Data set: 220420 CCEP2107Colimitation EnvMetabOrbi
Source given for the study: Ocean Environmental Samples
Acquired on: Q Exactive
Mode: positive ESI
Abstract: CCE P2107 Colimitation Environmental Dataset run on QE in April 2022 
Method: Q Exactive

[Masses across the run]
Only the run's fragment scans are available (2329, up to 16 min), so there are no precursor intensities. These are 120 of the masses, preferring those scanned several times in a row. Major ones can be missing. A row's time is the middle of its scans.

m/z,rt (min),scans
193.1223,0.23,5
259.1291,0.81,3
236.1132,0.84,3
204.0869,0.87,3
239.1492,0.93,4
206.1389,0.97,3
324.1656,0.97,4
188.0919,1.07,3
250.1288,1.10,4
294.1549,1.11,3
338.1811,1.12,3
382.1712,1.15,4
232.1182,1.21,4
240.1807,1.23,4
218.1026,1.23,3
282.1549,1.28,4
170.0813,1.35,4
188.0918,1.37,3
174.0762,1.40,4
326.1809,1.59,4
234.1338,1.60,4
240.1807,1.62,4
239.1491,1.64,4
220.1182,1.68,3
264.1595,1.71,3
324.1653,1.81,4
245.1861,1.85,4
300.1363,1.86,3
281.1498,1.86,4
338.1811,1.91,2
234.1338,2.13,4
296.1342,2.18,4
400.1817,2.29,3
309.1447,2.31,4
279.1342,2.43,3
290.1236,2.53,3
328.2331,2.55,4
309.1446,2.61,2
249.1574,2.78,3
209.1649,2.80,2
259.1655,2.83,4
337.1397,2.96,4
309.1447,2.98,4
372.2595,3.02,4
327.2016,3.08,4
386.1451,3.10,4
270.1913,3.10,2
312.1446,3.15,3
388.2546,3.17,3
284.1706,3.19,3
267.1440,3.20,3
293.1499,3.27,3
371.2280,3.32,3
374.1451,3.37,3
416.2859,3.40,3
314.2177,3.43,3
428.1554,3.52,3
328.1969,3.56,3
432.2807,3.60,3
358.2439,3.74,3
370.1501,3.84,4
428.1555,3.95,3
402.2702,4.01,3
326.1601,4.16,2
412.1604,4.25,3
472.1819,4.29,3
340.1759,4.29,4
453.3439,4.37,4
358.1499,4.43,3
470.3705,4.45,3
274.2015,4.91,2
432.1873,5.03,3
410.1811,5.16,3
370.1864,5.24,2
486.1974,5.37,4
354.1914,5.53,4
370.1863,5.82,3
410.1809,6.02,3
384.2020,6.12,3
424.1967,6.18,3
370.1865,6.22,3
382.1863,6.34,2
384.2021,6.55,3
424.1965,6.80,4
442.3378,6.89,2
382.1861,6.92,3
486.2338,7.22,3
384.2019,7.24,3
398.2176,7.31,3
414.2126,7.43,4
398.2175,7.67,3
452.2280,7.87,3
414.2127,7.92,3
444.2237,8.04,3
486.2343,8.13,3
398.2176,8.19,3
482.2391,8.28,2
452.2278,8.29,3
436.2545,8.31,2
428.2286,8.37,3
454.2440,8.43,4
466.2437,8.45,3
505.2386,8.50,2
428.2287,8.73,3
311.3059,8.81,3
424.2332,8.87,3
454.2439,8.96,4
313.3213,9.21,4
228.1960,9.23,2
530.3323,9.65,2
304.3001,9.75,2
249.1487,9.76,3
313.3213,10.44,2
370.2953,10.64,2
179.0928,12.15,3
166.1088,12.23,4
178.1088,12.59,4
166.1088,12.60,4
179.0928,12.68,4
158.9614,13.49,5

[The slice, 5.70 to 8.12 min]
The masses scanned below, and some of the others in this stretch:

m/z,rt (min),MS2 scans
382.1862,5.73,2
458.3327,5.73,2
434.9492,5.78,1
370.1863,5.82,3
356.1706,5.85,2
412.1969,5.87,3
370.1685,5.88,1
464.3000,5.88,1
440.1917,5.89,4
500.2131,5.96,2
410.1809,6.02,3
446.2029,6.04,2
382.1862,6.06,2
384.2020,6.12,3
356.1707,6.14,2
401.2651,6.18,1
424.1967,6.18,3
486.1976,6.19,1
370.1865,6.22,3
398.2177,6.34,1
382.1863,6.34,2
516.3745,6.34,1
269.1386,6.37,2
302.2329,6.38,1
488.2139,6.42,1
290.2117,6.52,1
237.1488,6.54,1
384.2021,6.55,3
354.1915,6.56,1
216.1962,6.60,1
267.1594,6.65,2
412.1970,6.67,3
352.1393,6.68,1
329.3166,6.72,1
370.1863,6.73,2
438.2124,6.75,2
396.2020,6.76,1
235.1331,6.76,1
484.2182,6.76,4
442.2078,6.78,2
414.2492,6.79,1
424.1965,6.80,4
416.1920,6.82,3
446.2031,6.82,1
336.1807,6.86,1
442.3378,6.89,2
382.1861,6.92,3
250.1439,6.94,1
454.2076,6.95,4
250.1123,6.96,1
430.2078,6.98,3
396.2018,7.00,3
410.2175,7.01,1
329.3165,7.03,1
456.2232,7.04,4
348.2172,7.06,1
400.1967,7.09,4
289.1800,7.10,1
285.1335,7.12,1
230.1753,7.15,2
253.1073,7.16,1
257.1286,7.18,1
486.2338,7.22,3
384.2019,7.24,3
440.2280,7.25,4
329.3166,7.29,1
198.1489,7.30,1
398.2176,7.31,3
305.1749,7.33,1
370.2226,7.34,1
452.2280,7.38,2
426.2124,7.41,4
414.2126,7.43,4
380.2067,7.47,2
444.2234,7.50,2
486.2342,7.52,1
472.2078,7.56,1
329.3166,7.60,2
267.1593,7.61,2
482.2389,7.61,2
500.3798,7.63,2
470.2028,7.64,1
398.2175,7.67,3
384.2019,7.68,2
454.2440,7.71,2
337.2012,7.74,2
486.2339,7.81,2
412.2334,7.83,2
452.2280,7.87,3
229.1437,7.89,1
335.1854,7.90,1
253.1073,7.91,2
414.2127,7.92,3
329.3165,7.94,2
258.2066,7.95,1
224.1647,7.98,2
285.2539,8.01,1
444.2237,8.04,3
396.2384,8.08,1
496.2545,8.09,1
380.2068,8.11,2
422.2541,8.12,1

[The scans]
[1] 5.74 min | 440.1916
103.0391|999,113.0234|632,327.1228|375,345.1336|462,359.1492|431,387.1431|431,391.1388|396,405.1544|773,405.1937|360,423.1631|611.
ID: Likely formula C21H26O9 ([M+NH4]+, ion C21H30NO9+). Estimated probability 0.94.
Peak formulas, by exact mass: 103.0391: C4H7O3+; 113.0234: C5H5O3+; 327.1228: C19H19O5+; 345.1336: C19H21O6+; 359.1492: C20H23O6+; 391.1388: C20H23O8+; 405.1544: C21H25O8+ (H2O + NH3 lost)

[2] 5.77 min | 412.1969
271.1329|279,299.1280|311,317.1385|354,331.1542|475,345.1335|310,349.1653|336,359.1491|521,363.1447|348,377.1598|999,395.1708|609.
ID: Likely formula C20H26O8 ([M+NH4]+, ion C20H30NO8+). Estimated probability 0.99.
Peak formulas, by exact mass: 271.1329: C17H19O3+; 299.1280: C18H19O4+; 317.1385: C18H21O5+; 331.1542: C19H23O5+; 345.1335: C19H21O6+; 349.1653: C19H25O6+ (CH5NO2 lost); 359.1491: C20H23O6+ (2 H2O + NH3 lost); 363.1447: C19H23O7+; 377.1598: C20H25O7+ (H2O + NH3 lost); 395.1708: C20H27O8+ (NH3 lost)

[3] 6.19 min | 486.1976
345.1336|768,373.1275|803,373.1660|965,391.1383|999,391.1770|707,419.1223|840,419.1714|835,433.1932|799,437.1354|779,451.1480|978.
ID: Ion formula probably C22H32NO11+.

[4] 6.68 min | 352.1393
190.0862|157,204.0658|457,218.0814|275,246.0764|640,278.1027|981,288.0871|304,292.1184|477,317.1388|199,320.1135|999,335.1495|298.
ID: Likely formula C17H21NO7 ([M+H]+, ion C17H22NO7+). Estimated probability 0.86.
Peak formulas, by exact mass: 190.0862: C11H12NO2+ (C6H10O5 lost); 204.0658: C11H10NO3+ (C6H12O4 lost); 218.0814: C12H12NO3+ (C5H10O4 lost); 246.0764: C13H12NO4+ (C4H10O3 lost); 278.1027: C14H16NO5+ (C3H6O2 lost); 288.0871: C15H14NO5+; 292.1184: C15H18NO5+ (C2H4O2 lost); 320.1135: C16H18NO6+ (CH4O lost)

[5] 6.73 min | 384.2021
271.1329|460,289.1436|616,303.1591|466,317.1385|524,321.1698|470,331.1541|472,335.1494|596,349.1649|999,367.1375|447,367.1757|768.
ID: Likely formula C19H26O7 ([M+NH4]+, ion C19H30NO7+). Estimated probability 1.00.
Peak formulas, by exact mass: 271.1329: C17H19O3+; 289.1436: C17H21O4+; 303.1591: C18H23O4+; 317.1385: C18H21O5+; 321.1698: C18H25O5+ (CH5NO2 lost); 331.1541: C19H23O5+ (2 H2O + NH3 lost); 335.1494: C18H23O6+; 349.1649: C19H25O6+ (H2O + NH3 lost); 367.1757: C19H27O7+ (NH3 lost)

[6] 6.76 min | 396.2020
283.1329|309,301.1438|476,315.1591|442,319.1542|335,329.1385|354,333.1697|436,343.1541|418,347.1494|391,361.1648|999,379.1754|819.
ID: Likely formula C20H26O7 ([M+NH4]+, ion C20H30NO7+). Estimated probability 0.99.
Peak formulas, by exact mass: 283.1329: C18H19O3+; 301.1438: C18H21O4+; 315.1591: C19H23O4+; 319.1542: C18H23O5+ (C2H7NO2 lost); 329.1385: C19H21O5+; 333.1697: C19H25O5+ (CH5NO2 lost); 343.1541: C20H23O5+ (2 H2O + NH3 lost); 347.1494: C19H23O6+; 361.1648: C20H25O6+ (H2O + NH3 lost); 379.1754: C20H27O7+ (NH3 lost)

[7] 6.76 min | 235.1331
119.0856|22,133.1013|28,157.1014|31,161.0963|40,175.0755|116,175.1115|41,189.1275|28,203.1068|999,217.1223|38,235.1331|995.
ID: Ion formula C14H19O3+; adduct and structure open. Estimated probability 1.00.
Peak formulas, by exact mass: 175.0755: C11H11O2+ (C3H8O lost); 175.1115: C12H15O+ (C2H4O2 lost); 203.1068: C13H15O2+ (CH4O lost); 235.1331: C14H19O3+ precursor

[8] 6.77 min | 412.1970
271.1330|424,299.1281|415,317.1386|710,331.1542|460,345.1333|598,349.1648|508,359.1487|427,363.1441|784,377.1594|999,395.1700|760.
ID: Likely formula C20H26O8 ([M+NH4]+, ion C20H30NO8+). Estimated probability 0.99.
Peak formulas, by exact mass: 271.1330: C17H19O3+; 299.1281: C18H19O4+; 317.1386: C18H21O5+; 331.1542: C19H23O5+; 345.1333: C19H21O6+; 349.1648: C19H25O6+ (CH5NO2 lost); 359.1487: C20H23O6+ (2 H2O + NH3 lost); 363.1441: C19H23O7+; 377.1594: C20H25O7+ (H2O + NH3 lost); 395.1700: C20H27O8+ (NH3 lost)

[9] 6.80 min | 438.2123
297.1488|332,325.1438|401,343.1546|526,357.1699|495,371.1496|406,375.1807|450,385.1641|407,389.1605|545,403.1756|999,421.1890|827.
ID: Likely formula C22H28O8 ([M+NH4]+, ion C22H32NO8+). Estimated probability 0.97. Class: Prenol lipids.
Peak formulas, by exact mass: 297.1488: C19H21O3+; 325.1438: C20H21O4+; 343.1546: C20H23O5+; 357.1699: C21H25O5+; 371.1496: C21H23O6+; 375.1807: C21H27O6+ (CH5NO2 lost); 385.1641: C22H25O6+ (2 H2O + NH3 lost); 389.1605: C21H25O7+; 403.1756: C22H27O7+ (H2O + NH3 lost)

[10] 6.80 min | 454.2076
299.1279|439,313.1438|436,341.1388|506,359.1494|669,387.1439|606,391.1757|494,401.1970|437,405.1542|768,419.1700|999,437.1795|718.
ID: Likely formula C22H28O9 ([M+NH4]+, ion C22H32NO9+). Estimated probability 0.98.
Peak formulas, by exact mass: 313.1438: C19H21O4+; 341.1388: C20H21O5+; 359.1494: C20H23O6+; 387.1439: C21H23O7+; 391.1757: C21H27O7+ (CH5NO2 lost); 405.1542: C21H25O8+; 419.1700: C22H27O8+ (H2O + NH3 lost)

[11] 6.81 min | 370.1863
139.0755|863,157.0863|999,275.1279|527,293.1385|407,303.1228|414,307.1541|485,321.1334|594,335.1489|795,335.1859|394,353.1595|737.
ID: Likely formula C18H24O7 ([M+NH4]+, ion C18H28NO7+). Estimated probability 0.99.
Peak formulas, by exact mass: 139.0755: C8H11O2+; 157.0863: C8H13O3+; 275.1279: C16H19O4+; 293.1385: C16H21O5+ (C2H7NO2 lost); 303.1228: C17H19O5+; 307.1541: C17H23O5+ (CH5NO2 lost); 321.1334: C17H21O6+; 335.1489: C18H23O6+ (H2O + NH3 lost); 353.1595: C18H25O7+ (NH3 lost)

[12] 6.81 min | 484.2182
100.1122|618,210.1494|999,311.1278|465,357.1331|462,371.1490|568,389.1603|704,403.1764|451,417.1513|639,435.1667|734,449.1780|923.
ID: Ion formula C23H34NO10+; adduct and structure open. Estimated probability 0.99.
Peak formulas, by exact mass: 210.1494: C12H20NO2+; 357.1331: C20H21O6+; 371.1490: C21H23O6+; 389.1603: C21H25O7+; 403.1764: C22H27O7+; 435.1667: C22H27O9+

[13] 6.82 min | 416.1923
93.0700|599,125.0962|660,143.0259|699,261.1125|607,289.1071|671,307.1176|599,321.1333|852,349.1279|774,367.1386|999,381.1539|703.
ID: Ion formula C19H30NO9+; adduct and structure open. Estimated probability 1.00.
Peak formulas, by exact mass: 93.0700: C7H9+; 125.0962: C8H13O+; 289.1071: C16H17O5+; 307.1176: C16H19O6+; 321.1333: C17H21O6+; 349.1279: C18H21O7+; 367.1386: C18H23O8+; 381.1539: C19H25O8+ (H2O + NH3 lost)

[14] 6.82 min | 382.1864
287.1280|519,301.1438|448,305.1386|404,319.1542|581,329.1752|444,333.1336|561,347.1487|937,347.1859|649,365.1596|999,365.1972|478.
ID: Ion formula C19H28NO7+; adduct and structure open. Estimated probability 0.99.
Peak formulas, by exact mass: 287.1280: C17H19O4+; 301.1438: C18H21O4+; 305.1386: C17H21O5+ (C2H7NO2 lost); 319.1542: C18H23O5+ (CH5NO2 lost); 333.1336: C18H21O6+; 347.1487: C19H23O6+ (H2O + NH3 lost); 365.1596: C19H25O7+ (NH3 lost)

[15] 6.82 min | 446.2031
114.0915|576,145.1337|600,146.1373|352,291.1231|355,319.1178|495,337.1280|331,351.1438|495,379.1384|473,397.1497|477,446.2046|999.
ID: Reads as metal adduct ion. Estimated probability 0.63.

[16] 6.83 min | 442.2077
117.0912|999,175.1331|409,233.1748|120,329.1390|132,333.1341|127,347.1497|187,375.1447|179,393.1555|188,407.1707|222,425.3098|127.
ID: Likely formula C21H28O9 ([M+NH4]+, ion C21H32NO9+). Estimated probability 0.91.
Peak formulas, by exact mass: 117.0912: C6H13O2+; 175.1331: C9H19O3+; 233.1748: C12H25O4+; 329.1390: C19H21O5+; 333.1341: C18H21O6+; 347.1497: C19H23O6+; 375.1447: C20H23O7+; 393.1555: C20H25O8+; 407.1707: C21H27O8+ (H2O + NH3 lost)

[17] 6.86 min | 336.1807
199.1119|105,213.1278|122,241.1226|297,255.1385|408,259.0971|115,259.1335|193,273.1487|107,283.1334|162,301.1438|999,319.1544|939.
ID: Ion formula C18H26NO5+; adduct and structure open. Estimated probability 1.00.
Peak formulas, by exact mass: 199.1119: C14H15O+ (C4H11NO4 lost); 213.1278: C15H17O+ (C3H9NO4 lost); 241.1226: C16H17O2+; 255.1385: C17H19O2+; 259.0971: C15H15O4+; 259.1335: C16H19O3+ (C2H7NO2 lost); 273.1487: C17H21O3+ (CH5NO2 lost); 283.1334: C18H19O3+ (2 H2O + NH3 lost); 301.1438: C18H21O4+ (H2O + NH3 lost); 319.1544: C18H23O5+ (NH3 lost)

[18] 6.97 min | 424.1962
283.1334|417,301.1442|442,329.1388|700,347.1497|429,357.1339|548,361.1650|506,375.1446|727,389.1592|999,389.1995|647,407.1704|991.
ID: Likely formula C21H26O8 ([M+NH4]+, ion C21H30NO8+). Estimated probability 0.97.
Peak formulas, by exact mass: 283.1334: C18H19O3+; 301.1442: C18H21O4+ (C3H9NO4 lost); 329.1388: C19H21O5+; 347.1497: C19H23O6+ (C2H7NO2 lost); 357.1339: C20H21O6+; 361.1650: C20H25O6+ (CH5NO2 lost); 375.1446: C20H23O7+; 389.1592: C21H25O7+ (H2O + NH3 lost); 407.1704: C21H27O8+ (NH3 lost)

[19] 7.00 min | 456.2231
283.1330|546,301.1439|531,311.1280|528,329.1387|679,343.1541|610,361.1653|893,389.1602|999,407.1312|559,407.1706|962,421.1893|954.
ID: Likely formula C22H30O9 ([M+NH4]+, ion C22H34NO9+). Estimated probability 0.97.
Peak formulas, by exact mass: 311.1280: C19H19O4+; 329.1387: C19H21O5+; 343.1541: C20H23O5+; 361.1653: C20H25O6+; 389.1602: C21H25O7+; 407.1706: C21H27O8+

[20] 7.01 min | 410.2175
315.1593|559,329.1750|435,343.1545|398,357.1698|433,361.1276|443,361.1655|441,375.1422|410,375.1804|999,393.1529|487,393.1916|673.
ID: Likely formula C21H28O7 ([M+NH4]+, ion C21H32NO7+). Estimated probability 0.99.
Peak formulas, by exact mass: 315.1593: C19H23O4+; 329.1750: C20H25O4+; 343.1545: C20H23O5+; 357.1698: C21H25O5+ (2 H2O + NH3 lost); 361.1655: C20H25O6+; 375.1804: C21H27O6+ (H2O + NH3 lost); 393.1916: C21H29O7+ (NH3 lost)

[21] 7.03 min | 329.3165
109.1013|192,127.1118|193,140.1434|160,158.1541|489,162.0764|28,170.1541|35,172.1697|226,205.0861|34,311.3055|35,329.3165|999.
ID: Ion formula C19H41N2O2+; adduct and structure open. Estimated probability 0.99.
Peak formulas, by exact mass: 109.1013: C8H13+; 127.1118: C8H15O+; 140.1434: C9H18N+ (C10H23NO2 lost); 158.1541: C9H20NO+ (C10H21NO lost); 170.1541: C10H20NO+ (C9H21NO lost); 172.1697: C10H22NO+ (C9H19NO lost); 311.3055: C19H39N2O+ (H2O lost); 329.3165: C19H41N2O2+ precursor

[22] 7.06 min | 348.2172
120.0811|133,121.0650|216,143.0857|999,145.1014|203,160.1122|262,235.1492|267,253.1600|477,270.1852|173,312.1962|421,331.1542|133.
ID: Ion formula C20H30NO4+; adduct and structure open. Estimated probability 1.00.
Peak formulas, by exact mass: 120.0811: C8H10N+; 121.0650: C8H9O+; 143.0857: C11H11+; 145.1014: C11H13+; 160.1122: C11H14N+ (C9H16O4 lost); 235.1492: C18H19+; 270.1852: C18H24NO+ (C2H6O3 lost); 312.1962: C20H26NO2+ (2 H2O lost)

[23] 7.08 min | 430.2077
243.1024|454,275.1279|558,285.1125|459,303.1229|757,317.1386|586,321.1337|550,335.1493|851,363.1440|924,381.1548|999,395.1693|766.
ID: Likely formula C20H28O9 ([M+NH4]+, ion C20H32NO9+). Estimated probability 0.99.
Peak formulas, by exact mass: 285.1125: C17H17O4+; 303.1229: C17H19O5+; 317.1386: C18H21O5+; 321.1337: C17H21O6+; 335.1493: C18H23O6+; 363.1440: C19H23O7+; 381.1548: C19H25O8+

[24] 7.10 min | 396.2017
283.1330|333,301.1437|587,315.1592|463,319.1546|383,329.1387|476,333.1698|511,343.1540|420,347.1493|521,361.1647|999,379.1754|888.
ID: Likely formula C20H26O7 ([M+NH4]+, ion C20H30NO7+). Estimated probability 1.00.
Peak formulas, by exact mass: 283.1330: C18H19O3+; 301.1437: C18H21O4+; 315.1592: C19H23O4+; 319.1546: C18H23O5+ (C2H7NO2 lost); 329.1387: C19H21O5+; 333.1698: C19H25O5+ (CH5NO2 lost); 343.1540: C20H23O5+ (2 H2O + NH3 lost); 347.1493: C19H23O6+; 361.1647: C20H25O6+ (H2O + NH3 lost); 379.1754: C20H27O7+ (NH3 lost)

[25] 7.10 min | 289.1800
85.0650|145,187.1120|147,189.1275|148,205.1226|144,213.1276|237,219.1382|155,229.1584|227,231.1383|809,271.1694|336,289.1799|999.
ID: Ion formula C18H25O3+; adduct and structure open. Estimated probability 1.00.
Peak formulas, by exact mass: 85.0650: C5H9O+; 187.1120: C13H15O+ (C5H10O2 lost); 189.1275: C13H17O+ (C5H8O2 lost); 205.1226: C13H17O2+ (C5H8O lost); 213.1276: C15H17O+ (C3H8O2 lost); 219.1382: C14H19O2+ (C4H6O lost); 229.1584: C16H21O+ (C2H4O2 lost); 231.1383: C15H19O2+ (C3H6O lost); 271.1694: C18H23O2+ (H2O lost); 289.1799: C18H25O3+ precursor

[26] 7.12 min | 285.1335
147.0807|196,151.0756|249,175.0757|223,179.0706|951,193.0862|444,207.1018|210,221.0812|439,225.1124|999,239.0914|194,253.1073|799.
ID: Likely formula C14H20O6 ([M+H]+, ion C14H21O6+). Estimated probability 0.99.
Peak formulas, by exact mass: 147.0807: C10H11O+ (C4H10O5 lost); 151.0756: C9H11O2+ (C5H10O4 lost); 175.0757: C11H11O2+; 179.0706: C10H11O3+ (C4H10O3 lost); 193.0862: C11H13O3+ (C3H8O3 lost); 207.1018: C12H15O3+ (C2H6O3 lost); 221.0812: C12H13O4+; 225.1124: C12H17O4+ (C2H4O2 lost); 239.0914: C12H15O5+ (C2H6O lost); 253.1073: C13H17O5+ (CH4O lost)

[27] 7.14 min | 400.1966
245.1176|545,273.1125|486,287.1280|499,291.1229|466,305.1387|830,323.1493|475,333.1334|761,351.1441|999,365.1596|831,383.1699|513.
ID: Likely formula C19H26O8 ([M+NH4]+, ion C19H30NO8+). Estimated probability 0.99.
Peak formulas, by exact mass: 273.1125: C16H17O4+; 287.1280: C17H19O4+; 291.1229: C16H19O5+; 305.1387: C17H21O5+; 323.1493: C17H23O6+ (C2H7NO2 lost); 333.1334: C18H21O6+; 351.1441: C18H23O7+; 365.1596: C19H25O7+ (H2O + NH3 lost); 383.1699: C19H27O8+ (NH3 lost)

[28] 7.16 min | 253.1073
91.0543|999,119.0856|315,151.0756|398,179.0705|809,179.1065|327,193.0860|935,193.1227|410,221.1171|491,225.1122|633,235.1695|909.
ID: Ion formula C13H17O5+; adduct and structure open. Estimated probability 0.99.
Peak formulas, by exact mass: 91.0543: C7H7+ (C6H10O5 lost); 119.0856: C9H11+ (C4H6O5 lost); 151.0756: C9H11O2+ (C4H6O3 lost); 179.0705: C10H11O3+ (C3H6O2 lost); 179.1065: C11H15O2+ (C2H2O3 lost); 193.0860: C11H13O3+ (C2H4O2 lost); 225.1122: C12H17O4+ (CO lost)

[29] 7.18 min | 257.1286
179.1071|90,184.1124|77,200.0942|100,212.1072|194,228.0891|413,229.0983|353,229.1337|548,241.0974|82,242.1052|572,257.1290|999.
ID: Ion formula C15H17N2O2+; adduct and structure open. Estimated probability 1.00.
Peak formulas, by exact mass: 179.1071: C11H15O2+ (C4H2N2 lost); 184.1124: C13H14N+ (C2H3NO2 lost); 200.0942: C12H12N2O+•; 212.1072: C14H14NO+ (CH3NO lost); 228.0891: C13H12N2O2+•; 229.0983: C13H13N2O2+ (C2H4 lost); 229.1337: C14H17N2O+ (CO lost); 241.0974: C14H13N2O2+ (CH4 lost); 242.1052: C14H14N2O2+•; 257.1290: C15H17N2O2+ precursor

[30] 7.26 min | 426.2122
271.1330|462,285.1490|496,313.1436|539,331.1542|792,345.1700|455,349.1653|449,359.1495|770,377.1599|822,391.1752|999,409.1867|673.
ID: Likely formula C21H28O8 ([M+NH4]+, ion C21H32NO8+). Estimated probability 0.98.
Peak formulas, by exact mass: 285.1490: C18H21O3+; 313.1436: C19H21O4+; 331.1542: C19H23O5+; 345.1700: C20H25O5+; 349.1653: C19H25O6+ (C2H7NO2 lost); 359.1495: C20H23O6+; 377.1599: C20H25O7+; 391.1752: C21H27O7+ (H2O + NH3 lost); 409.1867: C21H29O8+ (NH3 lost)

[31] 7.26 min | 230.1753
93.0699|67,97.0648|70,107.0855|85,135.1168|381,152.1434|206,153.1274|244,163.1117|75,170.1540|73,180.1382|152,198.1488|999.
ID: Likely formula C12H23NO3 ([M+H]+, ion C12H24NO3+). Estimated probability 1.00. Class: Fatty Acyls.
Peak formulas, by exact mass: 93.0699: C7H9+; 97.0648: C6H9O+ (C6H15NO2 lost); 107.0855: C8H11+; 135.1168: C10H15+; 152.1434: C10H18N+ (C2H6O3 lost); 153.1274: C10H17O+ (C2H7NO2 lost); 163.1117: C11H15O+; 170.1540: C10H20NO+ (C2H4O2 lost); 180.1382: C11H18NO+; 198.1488: C11H20NO2+ (CH4O lost)

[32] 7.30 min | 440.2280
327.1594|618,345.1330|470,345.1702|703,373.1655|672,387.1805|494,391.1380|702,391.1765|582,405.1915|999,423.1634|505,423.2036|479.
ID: Likely formula C22H30O8 ([M+NH4]+, ion C22H34NO8+). Estimated probability 0.98.
Peak formulas, by exact mass: 327.1594: C20H23O4+; 345.1330: C19H21O6+; 345.1702: C20H25O5+; 373.1655: C21H25O6+; 387.1805: C22H27O6+ (2 H2O + NH3 lost); 391.1765: C21H27O7+; 405.1915: C22H29O7+ (H2O + NH3 lost)

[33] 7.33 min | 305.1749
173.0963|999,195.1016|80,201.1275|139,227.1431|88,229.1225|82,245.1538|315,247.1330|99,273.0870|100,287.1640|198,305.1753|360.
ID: Ion formula C18H25O4+; adduct and structure open. Estimated probability 1.00.
Peak formulas, by exact mass: 173.0963: C12H13O+ (C6H12O3 lost); 195.1016: C11H15O3+ (C7H10O lost); 201.1275: C14H17O+ (C4H8O3 lost); 227.1431: C16H19O+ (C2H6O3 lost); 229.1225: C15H17O2+ (C3H8O2 lost); 245.1538: C16H21O2+ (C2H4O2 lost); 247.1330: C15H19O3+ (C3H6O lost); 287.1640: C18H23O3+ (H2O lost); 305.1753: C18H25O4+ precursor

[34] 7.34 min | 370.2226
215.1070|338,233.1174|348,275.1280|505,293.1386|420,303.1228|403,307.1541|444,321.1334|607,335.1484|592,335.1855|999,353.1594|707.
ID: Likely formula C19H28O6 ([M+NH4]+, ion C19H32NO6+). Estimated probability 0.94.
Peak formulas, by exact mass: 275.1280: C16H19O4+; 293.1386: C16H21O5+; 307.1541: C17H23O5+; 335.1855: C19H27O5+ (H2O + NH3 lost)

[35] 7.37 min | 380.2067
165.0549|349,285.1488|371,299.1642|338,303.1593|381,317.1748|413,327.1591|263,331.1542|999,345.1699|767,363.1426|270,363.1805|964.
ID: Likely formula C20H26O6 ([M+NH4]+, ion C20H30NO6+). Estimated probability 0.97.
Peak formulas, by exact mass: 165.0549: C9H9O3+; 285.1488: C18H21O3+; 299.1642: C19H23O3+; 303.1593: C18H23O4+ (C2H7NO2 lost); 317.1748: C19H25O4+ (CH5NO2 lost); 327.1591: C20H23O4+ (2 H2O + NH3 lost); 331.1542: C19H23O5+; 345.1699: C20H25O5+ (H2O + NH3 lost); 363.1805: C20H27O6+ (NH3 lost)

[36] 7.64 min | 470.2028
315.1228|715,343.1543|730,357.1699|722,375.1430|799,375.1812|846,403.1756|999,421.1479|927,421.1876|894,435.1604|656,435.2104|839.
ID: Likely formula C22H28O10 ([M+NH4]+, ion C22H32NO10+). Estimated probability 0.95.
Peak formulas, by exact mass: 343.1543: C20H23O5+; 357.1699: C21H25O5+; 375.1812: C21H27O6+ (CH5NO4 lost)

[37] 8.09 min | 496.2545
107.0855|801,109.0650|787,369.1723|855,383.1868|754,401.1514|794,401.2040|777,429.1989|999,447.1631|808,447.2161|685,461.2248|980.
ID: Ion formula probably C25H38NO9+. Estimated probability 0.76.
Peak formulas, by exact mass: 107.0855: C8H11+; 109.0650: C7H9O+; 383.1868: C23H27O5+; 401.2040: C19H31NO8+•; 429.1989: C20H31NO9+•

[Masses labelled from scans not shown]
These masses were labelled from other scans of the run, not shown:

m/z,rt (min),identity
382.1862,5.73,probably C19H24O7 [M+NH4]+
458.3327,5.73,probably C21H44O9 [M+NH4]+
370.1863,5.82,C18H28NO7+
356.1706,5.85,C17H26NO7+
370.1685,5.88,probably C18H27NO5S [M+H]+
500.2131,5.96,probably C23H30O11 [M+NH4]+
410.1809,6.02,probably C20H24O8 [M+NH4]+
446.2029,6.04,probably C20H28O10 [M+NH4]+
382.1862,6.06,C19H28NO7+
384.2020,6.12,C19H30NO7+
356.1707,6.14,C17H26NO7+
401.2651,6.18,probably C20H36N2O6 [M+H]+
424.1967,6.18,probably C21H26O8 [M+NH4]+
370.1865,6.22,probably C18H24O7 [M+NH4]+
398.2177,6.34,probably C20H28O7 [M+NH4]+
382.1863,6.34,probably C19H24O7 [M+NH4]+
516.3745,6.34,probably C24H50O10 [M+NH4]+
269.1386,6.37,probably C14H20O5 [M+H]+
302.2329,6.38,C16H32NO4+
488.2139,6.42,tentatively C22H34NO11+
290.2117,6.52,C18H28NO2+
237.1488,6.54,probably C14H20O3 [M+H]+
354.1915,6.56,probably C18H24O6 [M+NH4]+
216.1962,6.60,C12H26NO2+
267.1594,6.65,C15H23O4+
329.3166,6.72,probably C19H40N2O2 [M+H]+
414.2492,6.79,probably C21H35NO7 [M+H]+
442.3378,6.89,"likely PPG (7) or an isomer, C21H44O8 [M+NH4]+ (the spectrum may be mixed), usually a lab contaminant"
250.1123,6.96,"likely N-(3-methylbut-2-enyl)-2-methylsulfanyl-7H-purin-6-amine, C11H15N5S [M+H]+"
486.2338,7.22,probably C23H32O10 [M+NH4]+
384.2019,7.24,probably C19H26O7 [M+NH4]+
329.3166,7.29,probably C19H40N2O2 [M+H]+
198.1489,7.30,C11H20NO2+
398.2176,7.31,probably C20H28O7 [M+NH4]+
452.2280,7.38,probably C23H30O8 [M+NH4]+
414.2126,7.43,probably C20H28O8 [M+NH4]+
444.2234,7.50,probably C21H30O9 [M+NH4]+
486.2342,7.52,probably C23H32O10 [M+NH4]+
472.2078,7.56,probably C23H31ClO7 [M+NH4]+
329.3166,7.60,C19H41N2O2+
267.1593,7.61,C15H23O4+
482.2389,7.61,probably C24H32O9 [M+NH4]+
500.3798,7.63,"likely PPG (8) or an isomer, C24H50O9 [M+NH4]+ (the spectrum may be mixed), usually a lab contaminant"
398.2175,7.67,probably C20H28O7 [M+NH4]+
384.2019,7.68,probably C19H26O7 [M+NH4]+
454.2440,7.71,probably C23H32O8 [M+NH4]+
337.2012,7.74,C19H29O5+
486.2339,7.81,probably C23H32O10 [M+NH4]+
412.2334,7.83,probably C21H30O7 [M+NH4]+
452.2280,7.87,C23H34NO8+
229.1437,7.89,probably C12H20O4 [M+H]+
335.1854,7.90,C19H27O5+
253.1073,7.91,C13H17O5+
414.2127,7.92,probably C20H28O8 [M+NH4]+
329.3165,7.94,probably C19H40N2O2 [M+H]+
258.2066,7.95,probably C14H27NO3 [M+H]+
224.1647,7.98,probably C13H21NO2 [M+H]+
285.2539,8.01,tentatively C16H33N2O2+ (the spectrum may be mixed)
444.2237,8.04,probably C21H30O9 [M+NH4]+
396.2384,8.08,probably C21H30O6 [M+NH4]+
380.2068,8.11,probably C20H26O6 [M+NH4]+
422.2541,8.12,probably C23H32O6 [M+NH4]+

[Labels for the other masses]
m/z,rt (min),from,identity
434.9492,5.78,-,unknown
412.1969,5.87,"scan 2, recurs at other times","probably C20H26O8 [M+NH4]+ (perhaps background, or a peak's tail)"
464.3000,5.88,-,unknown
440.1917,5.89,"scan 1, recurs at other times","probably C21H26O9 [M+NH4]+ (perhaps background, or a peak's tail)"
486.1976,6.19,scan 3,tentatively C22H32NO11+
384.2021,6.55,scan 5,probably C19H26O7 [M+NH4]+
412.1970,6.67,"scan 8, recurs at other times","probably C20H26O8 [M+NH4]+ (perhaps background, or a peak's tail)"
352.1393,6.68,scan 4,probably C17H21NO7 [M+H]+
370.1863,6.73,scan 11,probably C18H24O7 [M+NH4]+
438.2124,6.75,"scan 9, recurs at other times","probably C22H28O8 [M+NH4]+ (perhaps background, or a peak's tail)"
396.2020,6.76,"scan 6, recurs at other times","probably C20H26O7 [M+NH4]+ (perhaps background, or a peak's tail)"
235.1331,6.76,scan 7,C14H19O3+
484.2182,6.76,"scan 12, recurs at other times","C23H34NO10+ (perhaps background, or a peak's tail)"
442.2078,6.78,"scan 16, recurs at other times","probably C21H28O9 [M+NH4]+ (perhaps background, or a peak's tail)"
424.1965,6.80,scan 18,probably C21H26O8 [M+NH4]+
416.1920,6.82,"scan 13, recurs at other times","C19H30NO9+ (perhaps background, or a peak's tail)"
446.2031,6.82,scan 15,probably a metal adduct ion
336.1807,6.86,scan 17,C18H26NO5+
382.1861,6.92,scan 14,C19H28NO7+
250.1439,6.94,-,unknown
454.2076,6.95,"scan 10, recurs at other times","probably C22H28O9 [M+NH4]+ (perhaps background, or a peak's tail)"
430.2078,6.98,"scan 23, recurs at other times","probably C20H28O9 [M+NH4]+ (perhaps background, or a peak's tail)"
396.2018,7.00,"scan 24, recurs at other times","probably C20H26O7 [M+NH4]+ (perhaps background, or a peak's tail)"
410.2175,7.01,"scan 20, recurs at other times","probably C21H28O7 [M+NH4]+ (perhaps background, or a peak's tail)"
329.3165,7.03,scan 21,C19H41N2O2+
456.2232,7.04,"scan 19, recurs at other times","probably C22H30O9 [M+NH4]+ (perhaps background, or a peak's tail)"
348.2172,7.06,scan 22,C20H30NO4+
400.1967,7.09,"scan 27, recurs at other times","probably C19H26O8 [M+NH4]+ (perhaps background, or a peak's tail)"
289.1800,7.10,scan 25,C18H25O3+
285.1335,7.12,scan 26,probably C14H20O6 [M+H]+
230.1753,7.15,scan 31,probably C12H23NO3 [M+H]+
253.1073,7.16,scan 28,C13H17O5+
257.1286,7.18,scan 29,C15H17N2O2+
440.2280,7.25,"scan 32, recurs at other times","probably C22H30O8 [M+NH4]+ (perhaps background, or a peak's tail)"
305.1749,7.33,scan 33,C18H25O4+
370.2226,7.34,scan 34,probably C19H28O6 [M+NH4]+
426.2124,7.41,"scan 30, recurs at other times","probably C21H28O8 [M+NH4]+ (perhaps background, or a peak's tail)"
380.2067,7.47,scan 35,probably C20H26O6 [M+NH4]+
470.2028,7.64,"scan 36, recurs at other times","probably C22H28O10 [M+NH4]+ (perhaps background, or a peak's tail)"
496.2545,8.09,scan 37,tentatively C25H38NO9+